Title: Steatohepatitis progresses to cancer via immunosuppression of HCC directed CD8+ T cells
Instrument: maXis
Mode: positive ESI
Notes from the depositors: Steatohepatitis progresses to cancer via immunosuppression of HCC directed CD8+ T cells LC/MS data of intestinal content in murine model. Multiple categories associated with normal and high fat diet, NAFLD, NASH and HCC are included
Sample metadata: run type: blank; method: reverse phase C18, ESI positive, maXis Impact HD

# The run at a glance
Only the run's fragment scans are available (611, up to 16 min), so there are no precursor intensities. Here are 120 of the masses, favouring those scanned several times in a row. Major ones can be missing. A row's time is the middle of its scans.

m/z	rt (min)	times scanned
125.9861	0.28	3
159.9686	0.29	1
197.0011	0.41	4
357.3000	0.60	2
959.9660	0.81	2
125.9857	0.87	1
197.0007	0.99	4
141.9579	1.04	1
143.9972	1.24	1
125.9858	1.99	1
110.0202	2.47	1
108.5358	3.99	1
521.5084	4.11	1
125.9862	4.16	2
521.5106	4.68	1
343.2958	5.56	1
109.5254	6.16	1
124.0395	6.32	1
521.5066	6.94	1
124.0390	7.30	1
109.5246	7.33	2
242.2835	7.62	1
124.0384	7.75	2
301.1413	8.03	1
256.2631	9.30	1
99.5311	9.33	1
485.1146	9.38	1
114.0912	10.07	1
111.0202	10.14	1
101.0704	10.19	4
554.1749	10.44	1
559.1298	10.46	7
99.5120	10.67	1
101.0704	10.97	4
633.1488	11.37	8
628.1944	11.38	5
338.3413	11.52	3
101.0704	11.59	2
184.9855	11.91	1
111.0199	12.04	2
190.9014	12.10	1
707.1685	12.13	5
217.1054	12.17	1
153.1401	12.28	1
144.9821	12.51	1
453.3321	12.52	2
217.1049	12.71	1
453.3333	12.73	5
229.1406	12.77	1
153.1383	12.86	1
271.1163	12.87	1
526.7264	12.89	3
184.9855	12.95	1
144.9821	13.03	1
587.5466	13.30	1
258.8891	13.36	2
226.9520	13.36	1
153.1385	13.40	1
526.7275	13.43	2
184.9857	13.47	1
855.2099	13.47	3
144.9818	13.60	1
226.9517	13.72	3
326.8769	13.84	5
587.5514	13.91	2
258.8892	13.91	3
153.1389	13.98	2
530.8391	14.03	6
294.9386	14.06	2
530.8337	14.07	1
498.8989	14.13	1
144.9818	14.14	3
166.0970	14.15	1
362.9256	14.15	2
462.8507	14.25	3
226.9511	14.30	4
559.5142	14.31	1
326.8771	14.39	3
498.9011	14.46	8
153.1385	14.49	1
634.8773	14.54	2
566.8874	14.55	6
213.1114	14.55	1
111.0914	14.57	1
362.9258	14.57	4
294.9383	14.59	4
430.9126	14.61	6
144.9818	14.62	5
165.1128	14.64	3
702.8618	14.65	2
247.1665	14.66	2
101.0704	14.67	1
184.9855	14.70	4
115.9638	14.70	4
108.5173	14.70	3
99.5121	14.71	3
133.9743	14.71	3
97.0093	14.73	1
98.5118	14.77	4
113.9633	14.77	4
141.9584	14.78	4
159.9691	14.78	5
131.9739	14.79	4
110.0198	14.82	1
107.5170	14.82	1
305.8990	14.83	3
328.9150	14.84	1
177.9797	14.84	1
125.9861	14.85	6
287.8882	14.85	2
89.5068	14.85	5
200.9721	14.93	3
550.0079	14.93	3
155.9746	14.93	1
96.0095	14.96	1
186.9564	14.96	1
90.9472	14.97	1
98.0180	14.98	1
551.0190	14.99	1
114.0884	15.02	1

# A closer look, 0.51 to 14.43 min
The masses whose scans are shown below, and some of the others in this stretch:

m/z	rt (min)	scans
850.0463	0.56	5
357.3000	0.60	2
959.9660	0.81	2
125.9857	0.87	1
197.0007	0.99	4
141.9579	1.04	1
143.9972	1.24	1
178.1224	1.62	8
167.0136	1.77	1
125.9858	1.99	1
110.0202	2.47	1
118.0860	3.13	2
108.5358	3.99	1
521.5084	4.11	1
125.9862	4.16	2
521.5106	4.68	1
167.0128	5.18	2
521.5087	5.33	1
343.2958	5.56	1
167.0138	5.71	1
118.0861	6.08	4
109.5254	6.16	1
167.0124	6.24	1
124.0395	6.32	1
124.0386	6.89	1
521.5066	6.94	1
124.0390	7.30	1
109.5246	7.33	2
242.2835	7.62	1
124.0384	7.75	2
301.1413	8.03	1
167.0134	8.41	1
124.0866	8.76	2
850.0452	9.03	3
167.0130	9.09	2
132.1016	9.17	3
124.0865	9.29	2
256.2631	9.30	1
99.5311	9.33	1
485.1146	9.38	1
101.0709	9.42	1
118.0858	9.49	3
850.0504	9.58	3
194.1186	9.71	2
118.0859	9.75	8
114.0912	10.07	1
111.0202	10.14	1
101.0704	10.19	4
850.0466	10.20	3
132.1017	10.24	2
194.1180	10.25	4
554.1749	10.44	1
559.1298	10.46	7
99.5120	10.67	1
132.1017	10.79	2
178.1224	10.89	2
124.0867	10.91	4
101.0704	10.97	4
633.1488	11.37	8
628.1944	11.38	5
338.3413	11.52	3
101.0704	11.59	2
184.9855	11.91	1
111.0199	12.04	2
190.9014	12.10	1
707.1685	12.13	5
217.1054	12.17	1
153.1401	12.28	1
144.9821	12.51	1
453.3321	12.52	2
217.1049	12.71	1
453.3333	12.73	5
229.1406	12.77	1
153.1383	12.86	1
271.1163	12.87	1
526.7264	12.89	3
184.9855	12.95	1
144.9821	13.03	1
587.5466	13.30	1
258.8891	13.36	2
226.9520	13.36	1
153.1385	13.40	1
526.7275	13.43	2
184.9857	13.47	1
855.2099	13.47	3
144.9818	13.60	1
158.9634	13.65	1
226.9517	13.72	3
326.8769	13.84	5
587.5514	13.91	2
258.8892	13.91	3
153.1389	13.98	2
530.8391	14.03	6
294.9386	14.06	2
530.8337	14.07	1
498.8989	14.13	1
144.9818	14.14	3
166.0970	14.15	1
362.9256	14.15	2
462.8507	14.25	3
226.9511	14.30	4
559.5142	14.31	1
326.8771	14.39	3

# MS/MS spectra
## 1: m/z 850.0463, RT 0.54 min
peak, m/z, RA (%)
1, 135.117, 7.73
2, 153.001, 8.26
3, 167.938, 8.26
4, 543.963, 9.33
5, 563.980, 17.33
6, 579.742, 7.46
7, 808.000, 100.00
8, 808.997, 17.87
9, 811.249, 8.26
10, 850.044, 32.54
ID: Neutral losses: C3H6 to 808.000. No formula scored well. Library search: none.

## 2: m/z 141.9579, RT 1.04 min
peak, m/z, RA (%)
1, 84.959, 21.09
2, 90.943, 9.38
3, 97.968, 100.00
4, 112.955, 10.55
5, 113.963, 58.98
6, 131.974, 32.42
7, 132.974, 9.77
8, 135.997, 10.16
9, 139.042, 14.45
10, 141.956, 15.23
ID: Likely inorganic or metal-containing ion.

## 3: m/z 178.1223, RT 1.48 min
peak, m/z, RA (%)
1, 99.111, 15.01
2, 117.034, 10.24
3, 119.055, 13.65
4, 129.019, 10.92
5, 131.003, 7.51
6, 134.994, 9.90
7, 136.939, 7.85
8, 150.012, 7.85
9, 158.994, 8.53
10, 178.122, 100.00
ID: Ion formula probably C11H16NO+. A better scan would help confirm this.

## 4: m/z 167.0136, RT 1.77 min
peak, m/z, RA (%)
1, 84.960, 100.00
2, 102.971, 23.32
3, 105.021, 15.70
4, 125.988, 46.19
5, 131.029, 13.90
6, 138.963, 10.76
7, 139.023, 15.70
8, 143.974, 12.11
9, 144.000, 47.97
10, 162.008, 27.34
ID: Likely manganese adduct ion: MnC6H10NO+.

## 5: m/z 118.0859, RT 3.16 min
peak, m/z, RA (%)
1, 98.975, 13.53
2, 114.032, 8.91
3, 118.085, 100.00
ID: Ion formula C5H12NO2+; adduct and structure open.

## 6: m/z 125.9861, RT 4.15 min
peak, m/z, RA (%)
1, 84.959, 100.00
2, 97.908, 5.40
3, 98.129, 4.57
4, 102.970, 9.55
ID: Likely calcium adduct ion: CaC3H4NO2+. A better scan would help confirm this.

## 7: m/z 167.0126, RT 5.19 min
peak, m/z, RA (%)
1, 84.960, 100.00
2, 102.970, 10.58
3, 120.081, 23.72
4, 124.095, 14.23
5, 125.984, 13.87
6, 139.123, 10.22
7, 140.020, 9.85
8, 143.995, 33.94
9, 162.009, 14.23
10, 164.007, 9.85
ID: Likely inorganic or metal-containing ion. A better scan would help confirm this.

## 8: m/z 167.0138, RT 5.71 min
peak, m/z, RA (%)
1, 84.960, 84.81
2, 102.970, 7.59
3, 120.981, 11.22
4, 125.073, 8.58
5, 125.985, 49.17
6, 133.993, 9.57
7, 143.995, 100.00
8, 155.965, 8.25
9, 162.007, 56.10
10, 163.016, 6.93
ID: Likely manganese adduct ion: MnC6H10NO+.

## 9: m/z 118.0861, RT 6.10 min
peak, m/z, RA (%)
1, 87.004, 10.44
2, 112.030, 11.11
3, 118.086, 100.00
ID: Ion formula probably C5H12NO2+. A better scan would help confirm this.

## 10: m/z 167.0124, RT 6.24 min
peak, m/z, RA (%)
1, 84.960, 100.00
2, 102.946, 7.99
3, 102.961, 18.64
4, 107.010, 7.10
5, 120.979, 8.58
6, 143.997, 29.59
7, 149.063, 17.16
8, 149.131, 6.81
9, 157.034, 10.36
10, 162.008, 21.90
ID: Likely inorganic or metal-containing ion.

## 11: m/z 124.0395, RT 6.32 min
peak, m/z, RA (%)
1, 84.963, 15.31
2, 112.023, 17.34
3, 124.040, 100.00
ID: Ion formula C6H6NO2+; adduct and structure open. A better scan would help confirm this.

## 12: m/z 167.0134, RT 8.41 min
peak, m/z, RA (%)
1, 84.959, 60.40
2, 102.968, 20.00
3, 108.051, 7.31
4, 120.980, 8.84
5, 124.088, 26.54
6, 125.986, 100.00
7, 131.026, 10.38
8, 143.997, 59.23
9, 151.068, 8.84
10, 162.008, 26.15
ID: Likely inorganic or metal-containing ion.

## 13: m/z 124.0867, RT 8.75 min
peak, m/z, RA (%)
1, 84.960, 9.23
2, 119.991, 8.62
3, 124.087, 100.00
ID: Ion formula probably C6H10N3+. A better scan would help confirm this.

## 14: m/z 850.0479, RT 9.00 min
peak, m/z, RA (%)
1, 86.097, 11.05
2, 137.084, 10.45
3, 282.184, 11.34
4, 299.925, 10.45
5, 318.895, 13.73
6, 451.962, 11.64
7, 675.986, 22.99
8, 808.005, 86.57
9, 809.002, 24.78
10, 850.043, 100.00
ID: Neutral losses: C3H6 to 808.005. No formula scored well. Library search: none.

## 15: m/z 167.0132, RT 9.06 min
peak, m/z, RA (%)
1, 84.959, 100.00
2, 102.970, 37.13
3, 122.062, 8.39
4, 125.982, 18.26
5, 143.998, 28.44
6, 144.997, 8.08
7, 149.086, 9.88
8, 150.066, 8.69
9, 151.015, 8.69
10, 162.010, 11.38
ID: Likely inorganic or metal-containing ion.

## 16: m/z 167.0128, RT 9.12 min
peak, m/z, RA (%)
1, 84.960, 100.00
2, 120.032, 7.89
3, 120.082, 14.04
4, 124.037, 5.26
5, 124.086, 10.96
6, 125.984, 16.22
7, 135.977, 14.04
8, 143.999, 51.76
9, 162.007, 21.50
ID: Likely calcium adduct ion: CaC5H7N2O2+.

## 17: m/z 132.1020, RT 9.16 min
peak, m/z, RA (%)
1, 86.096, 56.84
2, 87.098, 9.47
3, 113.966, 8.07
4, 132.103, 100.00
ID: [M+H]+ of C6H13NO2; a weak lead is Leucine, CC(C)CC(N)C(=O)O or something close to it. Class: Carboxylic acids and derivatives.
Peak assignments:
  86.096 = C5H12N+
  132.103 = C6H14NO2+ precursor

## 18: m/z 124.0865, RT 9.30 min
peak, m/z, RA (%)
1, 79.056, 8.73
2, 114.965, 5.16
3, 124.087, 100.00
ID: Ion formula probably C6H10N3+. A better scan would help confirm this.

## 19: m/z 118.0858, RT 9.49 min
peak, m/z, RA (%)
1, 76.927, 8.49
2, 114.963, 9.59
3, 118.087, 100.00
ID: Ion formula probably C5H12NO2+. A better scan would help confirm this.

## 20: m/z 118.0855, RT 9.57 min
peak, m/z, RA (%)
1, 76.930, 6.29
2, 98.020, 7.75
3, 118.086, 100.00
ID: Ion formula C5H12NO2+; adduct and structure open. A better scan would help confirm this.

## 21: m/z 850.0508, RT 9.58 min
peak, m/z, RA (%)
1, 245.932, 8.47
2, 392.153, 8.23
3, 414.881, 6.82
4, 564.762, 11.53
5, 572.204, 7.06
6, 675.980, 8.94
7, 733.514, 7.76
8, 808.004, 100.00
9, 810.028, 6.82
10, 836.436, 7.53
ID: Neutral losses: C3H6 to 808.004. No formula scored well. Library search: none.

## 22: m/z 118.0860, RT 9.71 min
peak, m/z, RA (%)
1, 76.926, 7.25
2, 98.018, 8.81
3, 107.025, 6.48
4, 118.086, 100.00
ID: Ion formula probably C5H12NO2+.

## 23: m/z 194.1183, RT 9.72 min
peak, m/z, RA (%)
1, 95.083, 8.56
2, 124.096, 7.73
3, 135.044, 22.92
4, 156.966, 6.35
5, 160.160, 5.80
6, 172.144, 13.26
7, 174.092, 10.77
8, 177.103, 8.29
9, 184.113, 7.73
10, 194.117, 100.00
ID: Ion formula probably C11H16NO2+.

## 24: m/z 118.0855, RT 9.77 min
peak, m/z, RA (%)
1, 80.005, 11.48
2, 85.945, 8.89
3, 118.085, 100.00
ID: Ion formula probably C5H12NO2+. A better scan would help confirm this.

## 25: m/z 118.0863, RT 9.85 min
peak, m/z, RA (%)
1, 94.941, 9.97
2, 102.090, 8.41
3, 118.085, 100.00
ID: Ion formula C5H12NO2+; adduct and structure open. A better scan would help confirm this.

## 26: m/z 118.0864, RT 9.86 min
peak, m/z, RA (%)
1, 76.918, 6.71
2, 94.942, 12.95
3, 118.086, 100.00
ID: Ion formula C5H12NO2+; adduct and structure open. A better scan would help confirm this.

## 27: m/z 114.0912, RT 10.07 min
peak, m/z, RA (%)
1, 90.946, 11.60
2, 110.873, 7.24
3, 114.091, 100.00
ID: Ion formula probably C6H12NO+. This ion alone may not settle the call.

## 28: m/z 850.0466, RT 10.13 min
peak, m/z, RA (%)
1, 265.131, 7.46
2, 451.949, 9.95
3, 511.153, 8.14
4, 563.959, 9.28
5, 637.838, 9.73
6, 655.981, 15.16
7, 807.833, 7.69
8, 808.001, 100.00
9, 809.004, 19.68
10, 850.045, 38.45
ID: Neutral losses: C3H6 to 808.001. No formula scored well. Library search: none.

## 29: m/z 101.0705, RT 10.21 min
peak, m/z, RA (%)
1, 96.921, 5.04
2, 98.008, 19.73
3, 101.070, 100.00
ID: Ion formula probably C4H9N2O+. A better scan would help confirm this.

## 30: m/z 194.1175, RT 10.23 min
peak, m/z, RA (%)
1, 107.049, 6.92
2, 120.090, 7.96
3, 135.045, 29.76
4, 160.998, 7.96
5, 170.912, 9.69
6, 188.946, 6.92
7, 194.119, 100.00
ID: Ion formula probably C11H16NO2+.
Peak assignments:
  107.049 = C7H7O+
  135.045 = C8H7O2+
  194.119 = C11H16NO2+ precursor

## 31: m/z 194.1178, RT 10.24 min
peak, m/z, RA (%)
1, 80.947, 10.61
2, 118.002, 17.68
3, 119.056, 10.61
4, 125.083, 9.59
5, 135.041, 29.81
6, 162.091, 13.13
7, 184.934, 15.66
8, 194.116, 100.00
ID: Ion formula C11H16NO2+; adduct and structure open. A better scan would help confirm this.

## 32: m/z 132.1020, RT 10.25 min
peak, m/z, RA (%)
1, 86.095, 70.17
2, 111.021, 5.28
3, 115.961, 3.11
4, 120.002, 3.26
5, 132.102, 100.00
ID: [M+H]+ of C6H13NO2; a weak lead is Leucine, CC(C)CC(N)C(=O)O or something close to it. Class: Carboxylic acids and derivatives.
Peak assignments:
  86.095 = C5H12N+
  132.102 = C6H14NO2+ precursor

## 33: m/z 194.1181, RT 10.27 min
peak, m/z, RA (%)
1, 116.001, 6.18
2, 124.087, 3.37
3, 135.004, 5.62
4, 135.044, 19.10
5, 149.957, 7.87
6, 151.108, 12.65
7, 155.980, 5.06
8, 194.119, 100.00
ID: Ion formula probably C11H16NO2+. A better scan would help confirm this.

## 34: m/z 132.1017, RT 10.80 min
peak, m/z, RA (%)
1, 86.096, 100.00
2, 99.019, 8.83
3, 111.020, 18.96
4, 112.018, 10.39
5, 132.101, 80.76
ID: [M+H]+ of C6H13NO2; a weak lead is Leucine, CC(C)CC(N)C(=O)O or something close to it. Class: Carboxylic acids and derivatives.
Peak assignments:
  86.096 = C5H12N+
  132.101 = C6H14NO2+ precursor

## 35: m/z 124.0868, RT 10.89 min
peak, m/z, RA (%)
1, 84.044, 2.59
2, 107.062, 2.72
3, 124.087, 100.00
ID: Ion formula probably C6H10N3+. A better scan would help confirm this.

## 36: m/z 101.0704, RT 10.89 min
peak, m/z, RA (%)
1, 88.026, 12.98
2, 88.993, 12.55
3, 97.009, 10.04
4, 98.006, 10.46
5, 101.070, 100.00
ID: Ion formula probably C4H9N2O+. A better scan would help confirm this.

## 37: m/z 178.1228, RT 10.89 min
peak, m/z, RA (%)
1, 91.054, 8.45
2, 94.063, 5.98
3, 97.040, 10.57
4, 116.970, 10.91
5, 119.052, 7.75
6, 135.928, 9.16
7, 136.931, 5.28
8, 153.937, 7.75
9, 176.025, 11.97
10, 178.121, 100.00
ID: Ion formula C11H16NO+; adduct and structure open. A better scan would help confirm this.

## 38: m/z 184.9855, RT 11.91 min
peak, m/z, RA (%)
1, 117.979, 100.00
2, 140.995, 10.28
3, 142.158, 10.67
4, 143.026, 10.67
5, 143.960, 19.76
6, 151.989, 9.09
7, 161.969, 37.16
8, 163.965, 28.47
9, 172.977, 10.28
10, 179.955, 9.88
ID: Likely inorganic or metal-containing ion.

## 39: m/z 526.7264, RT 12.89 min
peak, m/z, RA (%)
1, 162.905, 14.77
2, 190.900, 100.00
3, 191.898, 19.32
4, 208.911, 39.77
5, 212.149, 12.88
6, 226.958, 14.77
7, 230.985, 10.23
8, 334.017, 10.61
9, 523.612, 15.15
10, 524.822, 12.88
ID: Likely inorganic or metal-containing ion. A better scan would help confirm this.

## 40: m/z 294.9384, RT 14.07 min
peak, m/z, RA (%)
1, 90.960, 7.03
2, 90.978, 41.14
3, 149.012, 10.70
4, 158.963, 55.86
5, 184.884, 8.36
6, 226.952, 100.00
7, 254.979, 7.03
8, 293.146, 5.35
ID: Likely salt cluster ion.

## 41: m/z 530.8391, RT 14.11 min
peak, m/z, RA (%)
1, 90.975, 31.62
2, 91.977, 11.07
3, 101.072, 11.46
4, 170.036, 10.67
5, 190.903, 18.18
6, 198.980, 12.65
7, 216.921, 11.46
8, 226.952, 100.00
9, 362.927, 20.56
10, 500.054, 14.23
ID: Likely inorganic or metal-containing ion. A better scan would help confirm this.

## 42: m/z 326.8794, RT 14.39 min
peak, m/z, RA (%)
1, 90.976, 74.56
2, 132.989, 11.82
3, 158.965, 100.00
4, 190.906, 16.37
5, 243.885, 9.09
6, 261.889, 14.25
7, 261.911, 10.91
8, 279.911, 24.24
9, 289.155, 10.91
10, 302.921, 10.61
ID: Likely inorganic or metal-containing ion. A better scan would help confirm this.

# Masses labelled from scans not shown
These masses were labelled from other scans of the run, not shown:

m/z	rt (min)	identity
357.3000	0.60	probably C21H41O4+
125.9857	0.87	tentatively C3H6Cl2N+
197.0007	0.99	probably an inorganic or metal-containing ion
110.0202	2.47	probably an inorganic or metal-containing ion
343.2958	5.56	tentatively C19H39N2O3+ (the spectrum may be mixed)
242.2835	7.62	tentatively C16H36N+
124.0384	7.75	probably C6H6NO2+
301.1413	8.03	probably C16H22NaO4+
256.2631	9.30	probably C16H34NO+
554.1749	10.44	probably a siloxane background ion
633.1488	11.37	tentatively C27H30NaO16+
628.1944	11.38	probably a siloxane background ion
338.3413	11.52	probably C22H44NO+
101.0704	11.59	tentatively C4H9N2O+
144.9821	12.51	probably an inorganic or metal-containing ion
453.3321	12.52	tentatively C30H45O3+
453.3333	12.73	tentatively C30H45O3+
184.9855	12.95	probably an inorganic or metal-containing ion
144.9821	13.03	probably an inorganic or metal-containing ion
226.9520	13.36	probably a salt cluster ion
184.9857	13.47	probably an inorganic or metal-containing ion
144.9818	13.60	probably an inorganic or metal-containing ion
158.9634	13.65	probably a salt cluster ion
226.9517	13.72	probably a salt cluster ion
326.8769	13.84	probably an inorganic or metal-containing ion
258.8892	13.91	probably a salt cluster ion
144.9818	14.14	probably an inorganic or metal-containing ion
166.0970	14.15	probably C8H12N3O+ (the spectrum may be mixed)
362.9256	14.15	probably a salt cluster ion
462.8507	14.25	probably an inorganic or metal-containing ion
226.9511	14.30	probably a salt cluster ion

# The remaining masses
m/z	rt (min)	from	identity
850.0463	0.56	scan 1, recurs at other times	unknown (perhaps background, or a peak's tail)
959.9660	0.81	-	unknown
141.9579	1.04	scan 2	probably an inorganic or metal-containing ion
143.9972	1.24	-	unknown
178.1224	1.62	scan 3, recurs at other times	tentatively C11H16NO+ (perhaps background, or a peak's tail)
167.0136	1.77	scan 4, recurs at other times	probably a manganese adduct ion (perhaps background, or a peak's tail)
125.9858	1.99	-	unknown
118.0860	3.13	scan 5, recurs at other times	probably C5H12NO2+ (perhaps background, or a peak's tail)
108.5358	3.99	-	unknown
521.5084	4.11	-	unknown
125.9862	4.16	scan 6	probably a calcium adduct ion
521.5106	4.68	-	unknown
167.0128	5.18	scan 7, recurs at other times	probably an inorganic or metal-containing ion (perhaps background, or a peak's tail)
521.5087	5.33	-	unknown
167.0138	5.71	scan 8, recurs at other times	probably a manganese adduct ion (perhaps background, or a peak's tail)
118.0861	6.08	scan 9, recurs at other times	tentatively C5H12NO2+ (perhaps background, or a peak's tail)
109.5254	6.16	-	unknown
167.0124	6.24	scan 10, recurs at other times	probably an inorganic or metal-containing ion (perhaps background, or a peak's tail)
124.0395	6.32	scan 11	probably C6H6NO2+
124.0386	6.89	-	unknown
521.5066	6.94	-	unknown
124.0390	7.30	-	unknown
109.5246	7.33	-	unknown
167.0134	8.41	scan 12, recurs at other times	probably an inorganic or metal-containing ion (perhaps background, or a peak's tail)
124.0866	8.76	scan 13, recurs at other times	tentatively C6H10N3+ (perhaps background, or a peak's tail)
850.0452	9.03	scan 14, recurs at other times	unknown (perhaps background, or a peak's tail)
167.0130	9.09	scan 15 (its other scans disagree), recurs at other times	probably an inorganic or metal-containing ion (perhaps background, or a peak's tail)
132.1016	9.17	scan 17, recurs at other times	tentatively Leucine or an isomer, C6H13NO2 [M+H]+ (perhaps background, or a peak's tail)
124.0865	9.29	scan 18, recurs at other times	tentatively C6H10N3+ (perhaps background, or a peak's tail)
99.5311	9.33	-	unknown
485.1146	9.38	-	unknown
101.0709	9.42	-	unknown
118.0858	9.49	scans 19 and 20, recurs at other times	tentatively C5H12NO2+ (perhaps background, or a peak's tail)
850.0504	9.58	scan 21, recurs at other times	unknown (perhaps background, or a peak's tail)
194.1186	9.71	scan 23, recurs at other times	tentatively C11H16NO2+ (perhaps background, or a peak's tail)
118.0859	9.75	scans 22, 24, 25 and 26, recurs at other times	tentatively C5H12NO2+ (perhaps background, or a peak's tail)
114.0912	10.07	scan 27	tentatively C6H12NO+
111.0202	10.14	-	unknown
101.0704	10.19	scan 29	tentatively C4H9N2O+
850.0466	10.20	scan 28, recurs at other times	unknown (perhaps background, or a peak's tail)
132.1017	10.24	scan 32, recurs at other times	tentatively Leucine or an isomer, C6H13NO2 [M+H]+ (perhaps background, or a peak's tail)
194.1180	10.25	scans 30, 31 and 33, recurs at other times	tentatively C11H16NO2+ (perhaps background, or a peak's tail)
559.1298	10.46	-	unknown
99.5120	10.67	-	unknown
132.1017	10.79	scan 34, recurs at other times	tentatively Leucine or an isomer, C6H13NO2 [M+H]+ (perhaps background, or a peak's tail)
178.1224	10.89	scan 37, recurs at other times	probably C11H16NO+ (perhaps background, or a peak's tail)
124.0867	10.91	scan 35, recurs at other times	tentatively C6H10N3+ (perhaps background, or a peak's tail)
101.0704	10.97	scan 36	tentatively C4H9N2O+
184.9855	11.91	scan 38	probably an inorganic or metal-containing ion
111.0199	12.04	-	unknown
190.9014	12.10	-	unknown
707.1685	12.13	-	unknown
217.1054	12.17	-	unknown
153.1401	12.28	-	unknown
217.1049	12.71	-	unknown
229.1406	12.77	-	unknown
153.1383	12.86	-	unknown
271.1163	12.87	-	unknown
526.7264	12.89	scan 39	probably an inorganic or metal-containing ion
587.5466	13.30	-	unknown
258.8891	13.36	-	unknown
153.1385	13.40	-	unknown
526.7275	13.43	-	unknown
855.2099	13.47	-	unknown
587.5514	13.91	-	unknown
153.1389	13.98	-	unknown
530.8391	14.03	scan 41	probably an inorganic or metal-containing ion
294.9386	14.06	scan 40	probably a salt cluster ion
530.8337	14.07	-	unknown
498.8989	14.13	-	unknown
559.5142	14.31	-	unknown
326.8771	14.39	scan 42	probably an inorganic or metal-containing ion